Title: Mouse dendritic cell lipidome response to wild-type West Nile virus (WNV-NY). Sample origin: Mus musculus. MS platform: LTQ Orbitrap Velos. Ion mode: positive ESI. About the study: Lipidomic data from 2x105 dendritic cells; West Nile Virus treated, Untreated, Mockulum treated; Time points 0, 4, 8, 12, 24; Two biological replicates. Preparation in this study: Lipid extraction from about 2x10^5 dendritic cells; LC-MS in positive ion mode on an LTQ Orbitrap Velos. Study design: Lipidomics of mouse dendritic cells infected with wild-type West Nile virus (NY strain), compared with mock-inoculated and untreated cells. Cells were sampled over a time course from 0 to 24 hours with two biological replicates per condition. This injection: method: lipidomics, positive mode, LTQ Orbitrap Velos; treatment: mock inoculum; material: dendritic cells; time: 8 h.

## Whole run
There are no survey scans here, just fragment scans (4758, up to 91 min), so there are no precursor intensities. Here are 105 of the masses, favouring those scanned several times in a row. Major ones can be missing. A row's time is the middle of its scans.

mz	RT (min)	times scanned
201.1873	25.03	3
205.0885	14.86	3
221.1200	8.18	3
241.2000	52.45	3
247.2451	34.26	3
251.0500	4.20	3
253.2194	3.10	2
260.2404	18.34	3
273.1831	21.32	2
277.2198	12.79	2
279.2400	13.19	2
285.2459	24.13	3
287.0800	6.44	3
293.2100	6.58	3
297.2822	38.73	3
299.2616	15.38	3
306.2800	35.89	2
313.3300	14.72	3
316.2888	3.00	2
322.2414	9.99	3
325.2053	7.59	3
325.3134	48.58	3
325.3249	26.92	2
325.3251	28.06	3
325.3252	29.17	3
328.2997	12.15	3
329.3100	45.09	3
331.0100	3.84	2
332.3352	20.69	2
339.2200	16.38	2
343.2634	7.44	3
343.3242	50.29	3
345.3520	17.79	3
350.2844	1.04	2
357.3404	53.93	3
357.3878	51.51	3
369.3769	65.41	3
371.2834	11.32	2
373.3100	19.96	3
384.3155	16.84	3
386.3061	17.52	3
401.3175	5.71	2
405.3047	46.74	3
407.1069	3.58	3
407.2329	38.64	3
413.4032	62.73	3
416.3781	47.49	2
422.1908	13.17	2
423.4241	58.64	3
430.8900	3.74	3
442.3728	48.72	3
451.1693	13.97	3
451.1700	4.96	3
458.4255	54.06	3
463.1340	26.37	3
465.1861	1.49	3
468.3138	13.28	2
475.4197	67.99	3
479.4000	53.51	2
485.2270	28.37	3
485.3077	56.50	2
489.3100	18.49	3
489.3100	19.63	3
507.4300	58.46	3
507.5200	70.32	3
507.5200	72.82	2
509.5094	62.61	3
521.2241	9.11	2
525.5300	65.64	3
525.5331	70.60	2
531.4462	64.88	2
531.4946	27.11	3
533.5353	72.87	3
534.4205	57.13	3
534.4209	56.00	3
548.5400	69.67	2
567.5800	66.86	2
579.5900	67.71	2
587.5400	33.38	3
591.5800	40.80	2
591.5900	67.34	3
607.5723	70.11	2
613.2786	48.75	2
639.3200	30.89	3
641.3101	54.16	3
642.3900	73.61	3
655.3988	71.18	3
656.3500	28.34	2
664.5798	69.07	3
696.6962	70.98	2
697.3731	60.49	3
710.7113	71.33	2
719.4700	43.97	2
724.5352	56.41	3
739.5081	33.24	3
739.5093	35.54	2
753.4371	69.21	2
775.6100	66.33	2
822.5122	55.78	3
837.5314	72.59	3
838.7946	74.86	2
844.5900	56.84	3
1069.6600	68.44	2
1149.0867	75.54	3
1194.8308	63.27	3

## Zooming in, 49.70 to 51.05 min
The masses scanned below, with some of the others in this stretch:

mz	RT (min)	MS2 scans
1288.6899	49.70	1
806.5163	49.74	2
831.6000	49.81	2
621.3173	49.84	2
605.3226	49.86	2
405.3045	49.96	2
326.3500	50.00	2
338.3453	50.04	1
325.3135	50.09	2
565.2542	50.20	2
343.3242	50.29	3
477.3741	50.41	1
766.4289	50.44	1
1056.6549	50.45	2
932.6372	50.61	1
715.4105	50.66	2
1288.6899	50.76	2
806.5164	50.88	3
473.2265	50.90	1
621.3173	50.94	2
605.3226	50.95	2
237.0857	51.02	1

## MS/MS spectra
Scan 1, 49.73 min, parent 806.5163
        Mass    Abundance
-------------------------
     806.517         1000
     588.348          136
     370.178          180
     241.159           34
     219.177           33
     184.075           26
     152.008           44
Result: [M+Na]+ of C48H69N3O6; a weak lead is CC(C)Cc1cc(Cn2c(=O)n(Cc3cc(CC(C)C)c(O)c(C(C)(C)C)c3)c(=O)n(Cc3cc(CC(C)C)c(O)c(C(C)(C)C)c3)c2=O)cc(C(C)(C)C)c1O or something close to it. Class: Benzene and substituted derivatives.
Annotated peaks:
m/z 806.517 precursor
m/z 219.177 C15H23O+
m/z 152.008 C3H3N3NaO3+

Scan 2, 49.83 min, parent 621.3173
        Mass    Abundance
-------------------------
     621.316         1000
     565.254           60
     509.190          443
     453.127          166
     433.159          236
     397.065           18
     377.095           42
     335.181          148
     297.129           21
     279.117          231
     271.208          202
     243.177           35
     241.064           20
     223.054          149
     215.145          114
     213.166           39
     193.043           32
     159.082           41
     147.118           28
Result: Likely formula C33H50O7P2 ([M+H]+, ion C33H51O7P2+). Class: Benzene and substituted derivatives.
Annotated peaks:
m/z 621.316 precursor
m/z 565.254 C29H43O7P2+ loss of C4H8
m/z 509.190 C25H35O7P2+
m/z 453.127 C21H27O7P2+
m/z 433.159 C19H31O7P2+
m/z 397.065 C17H19O7P2+
m/z 377.095 C15H23O7P2+
m/z 271.208 C19H27O+
m/z 243.177 C17H23O+
m/z 241.064 C11H14O4P+
m/z 215.145 C15H19O+
m/z 213.166 C16H21+
m/z 159.082 C11H11O+
m/z 147.118 C11H15+

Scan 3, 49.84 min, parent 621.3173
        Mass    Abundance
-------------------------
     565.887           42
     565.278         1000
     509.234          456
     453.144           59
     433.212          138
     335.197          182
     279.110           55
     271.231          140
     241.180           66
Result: Composition C33H51O7P2+; not identified further. This scan alone may not settle the call.

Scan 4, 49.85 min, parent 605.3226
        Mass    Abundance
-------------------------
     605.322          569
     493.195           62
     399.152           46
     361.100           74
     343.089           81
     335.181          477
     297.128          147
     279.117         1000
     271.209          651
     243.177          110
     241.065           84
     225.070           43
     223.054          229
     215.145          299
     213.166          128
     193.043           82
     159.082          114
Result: [M+H]+ of C33H50O6P2: Bis (2,4-di-tert-butylphenyl) pentaerythritol diphosphite, CC(C)(C)c1ccc(OP2OCC3(CO2)COP(Oc2ccc(C(C)(C)C)cc2C(C)(C)C)OC3)c(C(C)(C)C)c1, or an isomer much like it. Class: Benzene and substituted derivatives.
Chance of each structure for C33H50O6P2 [M+H]+:
Bis (2,4-di-tert-butylphenyl) pentaerythritol diphosphite, CC(C)(C)c1ccc(OP2OCC3(CO2)COP(Oc2ccc(C(C)(C)C)cc2C(C)(C)C)OC3)c(C(C)(C)C)c1, p=0.41
something else, p=0.59
Annotated peaks:
m/z 605.322 precursor
m/z 493.195 C25H35O6P2+
m/z 399.152 C19H29O5P2+
m/z 361.100 C15H23O6P2+
m/z 343.089 C15H21O5P2+
m/z 271.209 C19H27O+
m/z 243.177 C17H23O+
m/z 225.070 C11H14O3P+
m/z 223.054 C11H12O3P+
m/z 215.145 C15H19O+
m/z 213.166 C16H21+
m/z 159.082 C11H11O+

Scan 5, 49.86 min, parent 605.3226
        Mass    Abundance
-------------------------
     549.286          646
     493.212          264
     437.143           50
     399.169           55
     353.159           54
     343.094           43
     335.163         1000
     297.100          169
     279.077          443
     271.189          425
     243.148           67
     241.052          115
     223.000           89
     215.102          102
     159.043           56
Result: Composition C33H51O6P2+; not identified further. This scan alone may not settle the call.

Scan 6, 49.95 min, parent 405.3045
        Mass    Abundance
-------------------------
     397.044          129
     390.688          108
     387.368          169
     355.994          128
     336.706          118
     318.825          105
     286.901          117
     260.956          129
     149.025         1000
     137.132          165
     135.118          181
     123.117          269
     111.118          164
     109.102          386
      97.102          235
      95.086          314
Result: Tentative composition C25H41O4+. This scan alone may not settle the call.
Annotated peaks:
m/z 149.025 C8H5O3+
m/z 135.118 C10H15+
m/z 123.117 C9H15+
m/z 111.118 C8H15+
m/z 109.102 C8H13+
m/z 97.102 C7H13+
m/z 95.086 C7H11+

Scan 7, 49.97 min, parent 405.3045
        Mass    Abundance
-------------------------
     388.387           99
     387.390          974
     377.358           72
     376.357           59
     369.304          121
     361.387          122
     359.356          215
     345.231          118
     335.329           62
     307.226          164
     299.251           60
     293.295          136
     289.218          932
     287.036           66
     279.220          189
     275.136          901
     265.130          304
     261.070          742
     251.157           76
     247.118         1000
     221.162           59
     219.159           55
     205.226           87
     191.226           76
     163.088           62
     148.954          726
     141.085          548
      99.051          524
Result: Tentative composition C25H41O4+. This scan alone may not settle the call. Much of the strong signal is not assigned to this ion.

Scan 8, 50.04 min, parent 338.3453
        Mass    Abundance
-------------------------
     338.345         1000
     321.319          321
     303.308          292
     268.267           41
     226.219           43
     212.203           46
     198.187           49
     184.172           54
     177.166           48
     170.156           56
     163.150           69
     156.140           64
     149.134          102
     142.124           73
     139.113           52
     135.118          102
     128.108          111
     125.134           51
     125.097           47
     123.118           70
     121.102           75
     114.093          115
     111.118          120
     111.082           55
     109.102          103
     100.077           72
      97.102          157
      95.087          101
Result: Likely formula C22H43NO ([M+H]+, ion C22H44NO+). Class: Fatty Acyls.
Annotated peaks:
m/z 338.345 precursor
m/z 321.319 C22H41O+ loss of NH3
m/z 303.308 C22H39+ loss of H2O + NH3
m/z 268.267 C17H34NO+ loss of C5H10
m/z 226.219 C14H28NO+
m/z 212.203 C13H26NO+
m/z 198.187 C12H24NO+
m/z 184.172 C11H22NO+
m/z 177.166 C13H21+
m/z 170.156 C10H20NO+
m/z 163.150 C12H19+
m/z 156.140 C9H18NO+
m/z 149.134 C11H17+
m/z 142.124 C8H16NO+
m/z 139.113 C9H15O+
m/z 135.118 C10H15+
m/z 128.108 C7H14NO+
m/z 125.134 C9H17+
m/z 125.097 C8H13O+
m/z 123.118 C9H15+
m/z 121.102 C9H13+
m/z 114.093 C6H12NO+
m/z 111.118 C8H15+
m/z 111.082 C7H11O+
m/z 109.102 C8H13+
m/z 100.077 C5H10NO+
m/z 97.102 C7H13+
m/z 95.087 C7H11+

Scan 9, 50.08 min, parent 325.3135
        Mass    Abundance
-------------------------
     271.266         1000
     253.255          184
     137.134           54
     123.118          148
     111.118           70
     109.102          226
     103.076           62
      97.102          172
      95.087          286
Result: Composition C21H41O2+; not identified further.
Chance of each structure:
cyclobutyl heptadecanoate, CCCCCCCCCCCCCCCCC(=O)OC1CCC1 as [M+H]+, p=0.18
CCCCCCCCCCCCCCCCC(=O)OC(C)C(C)O as [M+H-H2O]+, p=0.03
something else, p=0.79
Annotated peaks:
m/z 271.266 C17H35O2+ loss of C4H6
m/z 253.255 C17H33O+ loss of C4H8O
m/z 137.134 C10H17+
m/z 123.118 C9H15+
m/z 111.118 C8H15+
m/z 109.102 C8H13+
m/z 103.076 C5H11O2+
m/z 97.102 C7H13+
m/z 95.087 C7H11+

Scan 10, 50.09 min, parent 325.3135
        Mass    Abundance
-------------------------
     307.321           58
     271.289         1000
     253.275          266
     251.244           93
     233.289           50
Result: Composition C21H41O2+; not identified further. This scan alone may not settle the call. Much of the strong signal is not assigned to this ion.

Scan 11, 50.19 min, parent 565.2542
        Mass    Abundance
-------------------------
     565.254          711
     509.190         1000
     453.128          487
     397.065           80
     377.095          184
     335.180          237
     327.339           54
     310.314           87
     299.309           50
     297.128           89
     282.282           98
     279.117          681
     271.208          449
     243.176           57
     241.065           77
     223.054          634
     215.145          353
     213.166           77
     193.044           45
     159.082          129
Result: Tentative composition C29H43O7P2+.
Annotated peaks:
m/z 565.254 precursor
m/z 509.190 C25H35O7P2+ loss of C4H8
m/z 453.128 C21H27O7P2+
m/z 397.065 C17H19O7P2+
m/z 377.095 C15H23O7P2+
m/z 271.208 C19H27O+
m/z 243.176 C17H23O+
m/z 215.145 C15H19O+
m/z 213.166 C16H21+
m/z 159.082 C11H11O+

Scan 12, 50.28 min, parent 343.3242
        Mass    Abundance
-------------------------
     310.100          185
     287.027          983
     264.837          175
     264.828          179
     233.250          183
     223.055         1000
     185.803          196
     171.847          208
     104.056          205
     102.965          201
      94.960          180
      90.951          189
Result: Tentative composition C21H43O3+. This scan alone may not settle the call.

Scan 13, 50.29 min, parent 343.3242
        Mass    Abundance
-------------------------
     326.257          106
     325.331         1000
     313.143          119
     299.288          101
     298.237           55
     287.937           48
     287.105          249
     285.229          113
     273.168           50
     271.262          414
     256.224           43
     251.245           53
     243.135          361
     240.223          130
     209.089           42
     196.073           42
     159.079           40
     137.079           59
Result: Tentative composition C21H43O3+. This scan alone may not settle the call. Much of the strong signal is not assigned to this ion.

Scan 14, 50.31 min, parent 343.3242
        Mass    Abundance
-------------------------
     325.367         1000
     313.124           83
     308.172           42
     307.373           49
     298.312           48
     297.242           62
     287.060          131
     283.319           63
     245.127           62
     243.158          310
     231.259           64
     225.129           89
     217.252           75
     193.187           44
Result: Tentative composition C21H43O3+. This scan alone may not settle the call. Much of the strong signal is not assigned to this ion.

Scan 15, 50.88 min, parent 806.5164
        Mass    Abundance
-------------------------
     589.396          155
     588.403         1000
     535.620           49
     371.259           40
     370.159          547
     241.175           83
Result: Likely formula C48H69N3O6 ([M+Na]+, ion C48H69N3NaO6+). Class: Benzene and substituted derivatives. This scan alone may not settle the call.

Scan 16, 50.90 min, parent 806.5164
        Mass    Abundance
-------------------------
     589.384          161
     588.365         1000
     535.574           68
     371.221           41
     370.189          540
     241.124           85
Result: Likely formula C48H69N3O6 ([M+Na]+, ion C48H69N3NaO6+). Class: Benzene and substituted derivatives. This scan alone may not settle the call.
Annotated peaks:
m/z 588.365 C37H47N3NaO2+

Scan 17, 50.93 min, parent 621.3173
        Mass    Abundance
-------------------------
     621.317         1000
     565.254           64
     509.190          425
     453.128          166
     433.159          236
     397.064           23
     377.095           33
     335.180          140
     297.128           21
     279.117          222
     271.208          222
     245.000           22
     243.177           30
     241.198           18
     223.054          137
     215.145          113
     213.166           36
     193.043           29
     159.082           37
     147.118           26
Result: Likely formula C33H50O7P2 ([M+H]+, ion C33H51O7P2+). Class: Benzene and substituted derivatives.
Annotated peaks:
m/z 621.317 precursor
m/z 565.254 C29H43O7P2+ loss of C4H8
m/z 509.190 C25H35O7P2+
m/z 453.128 C21H27O7P2+
m/z 433.159 C19H31O7P2+
m/z 397.064 C17H19O7P2+
m/z 377.095 C15H23O7P2+
m/z 271.208 C19H27O+
m/z 243.177 C17H23O+
m/z 241.198 C18H25+
m/z 215.145 C15H19O+
m/z 213.166 C16H21+
m/z 159.082 C11H11O+
m/z 147.118 C11H15+

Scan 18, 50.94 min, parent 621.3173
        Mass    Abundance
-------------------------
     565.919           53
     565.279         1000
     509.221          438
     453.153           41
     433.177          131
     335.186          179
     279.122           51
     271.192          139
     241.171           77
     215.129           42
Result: Composition C33H51O7P2+; not identified further. This scan alone may not settle the call.

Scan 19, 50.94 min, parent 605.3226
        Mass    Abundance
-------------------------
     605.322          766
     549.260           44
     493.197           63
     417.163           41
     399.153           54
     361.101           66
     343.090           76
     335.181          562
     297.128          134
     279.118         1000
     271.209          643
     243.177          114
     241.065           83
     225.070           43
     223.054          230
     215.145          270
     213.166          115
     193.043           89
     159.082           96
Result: [M+H]+ of C33H50O6P2: Bis (2,4-di-tert-butylphenyl) pentaerythritol diphosphite, CC(C)(C)c1ccc(OP2OCC3(CO2)COP(Oc2ccc(C(C)(C)C)cc2C(C)(C)C)OC3)c(C(C)(C)C)c1, or an isomer much like it. Class: Benzene and substituted derivatives.
Chance of each structure for C33H50O6P2 [M+H]+:
Bis (2,4-di-tert-butylphenyl) pentaerythritol diphosphite, CC(C)(C)c1ccc(OP2OCC3(CO2)COP(Oc2ccc(C(C)(C)C)cc2C(C)(C)C)OC3)c(C(C)(C)C)c1, p=0.41
something else, p=0.59
Annotated peaks:
m/z 605.322 precursor
m/z 549.260 C29H43O6P2+ loss of C4H8
m/z 493.197 C25H35O6P2+
m/z 417.163 C19H31O6P2+
m/z 399.153 C19H29O5P2+
m/z 361.101 C15H23O6P2+
m/z 343.090 C15H21O5P2+
m/z 271.209 C19H27O+
m/z 243.177 C17H23O+
m/z 215.145 C15H19O+
m/z 213.166 C16H21+
m/z 159.082 C11H11O+

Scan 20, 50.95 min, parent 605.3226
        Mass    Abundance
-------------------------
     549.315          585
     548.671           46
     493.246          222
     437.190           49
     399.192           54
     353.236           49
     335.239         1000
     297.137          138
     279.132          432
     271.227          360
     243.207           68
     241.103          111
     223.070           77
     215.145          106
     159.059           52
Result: Composition C33H51O6P2+; not identified further. This scan alone may not settle the call.

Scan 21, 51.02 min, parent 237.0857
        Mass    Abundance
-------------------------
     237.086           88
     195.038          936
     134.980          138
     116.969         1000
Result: Probably not a sample metabolite as such: calcium adduct ion, CaC8H21O3S+.

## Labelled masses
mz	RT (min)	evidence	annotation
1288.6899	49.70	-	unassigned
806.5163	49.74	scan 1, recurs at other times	tentatively CC(C)Cc1cc(Cn2c(=O)n(Cc3cc(CC(C)C)c(O)c(C(C)(C)C)c3)c(=O)n(Cc3cc(CC(C)C)c(O)c(C(C)(C)C)c3)c2=O)cc(C(C)(C)C)c1O or an isomer, C48H69N3O6 [M+Na]+, usually a lab contaminant (perhaps background, or a peak's tail)
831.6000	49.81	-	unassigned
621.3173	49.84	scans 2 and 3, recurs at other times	probably C33H50O7P2 [M+H]+ (perhaps background, or a peak's tail)
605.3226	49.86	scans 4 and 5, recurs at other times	Bis (2,4-di-tert-butylphenyl) pentaerythritol diphosphite or an isomer, C33H50O6P2 [M+H]+, usually a lab contaminant (perhaps background, or a peak's tail)
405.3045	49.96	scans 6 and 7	tentatively C25H41O4+
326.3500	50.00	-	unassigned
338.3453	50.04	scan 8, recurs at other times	probably C22H43NO [M+H]+ (perhaps background, or a peak's tail)
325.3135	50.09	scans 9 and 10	C21H41O2+
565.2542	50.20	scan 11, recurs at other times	tentatively C29H43O7P2+ (perhaps background, or a peak's tail)
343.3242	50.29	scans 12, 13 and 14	tentatively C21H43O3+
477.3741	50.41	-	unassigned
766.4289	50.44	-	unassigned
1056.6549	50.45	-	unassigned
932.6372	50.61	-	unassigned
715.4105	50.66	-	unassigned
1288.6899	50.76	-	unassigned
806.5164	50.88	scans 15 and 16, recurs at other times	probably C48H69N3O6 [M+Na]+ (perhaps background, or a peak's tail)
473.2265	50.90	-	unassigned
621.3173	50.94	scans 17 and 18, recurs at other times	probably C33H50O7P2 [M+H]+ (perhaps background, or a peak's tail)
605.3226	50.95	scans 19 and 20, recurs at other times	Bis (2,4-di-tert-butylphenyl) pentaerythritol diphosphite or an isomer, C33H50O6P2 [M+H]+, usually a lab contaminant (perhaps background, or a peak's tail)
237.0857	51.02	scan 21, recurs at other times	probably a calcium adduct ion (perhaps background, or a peak's tail)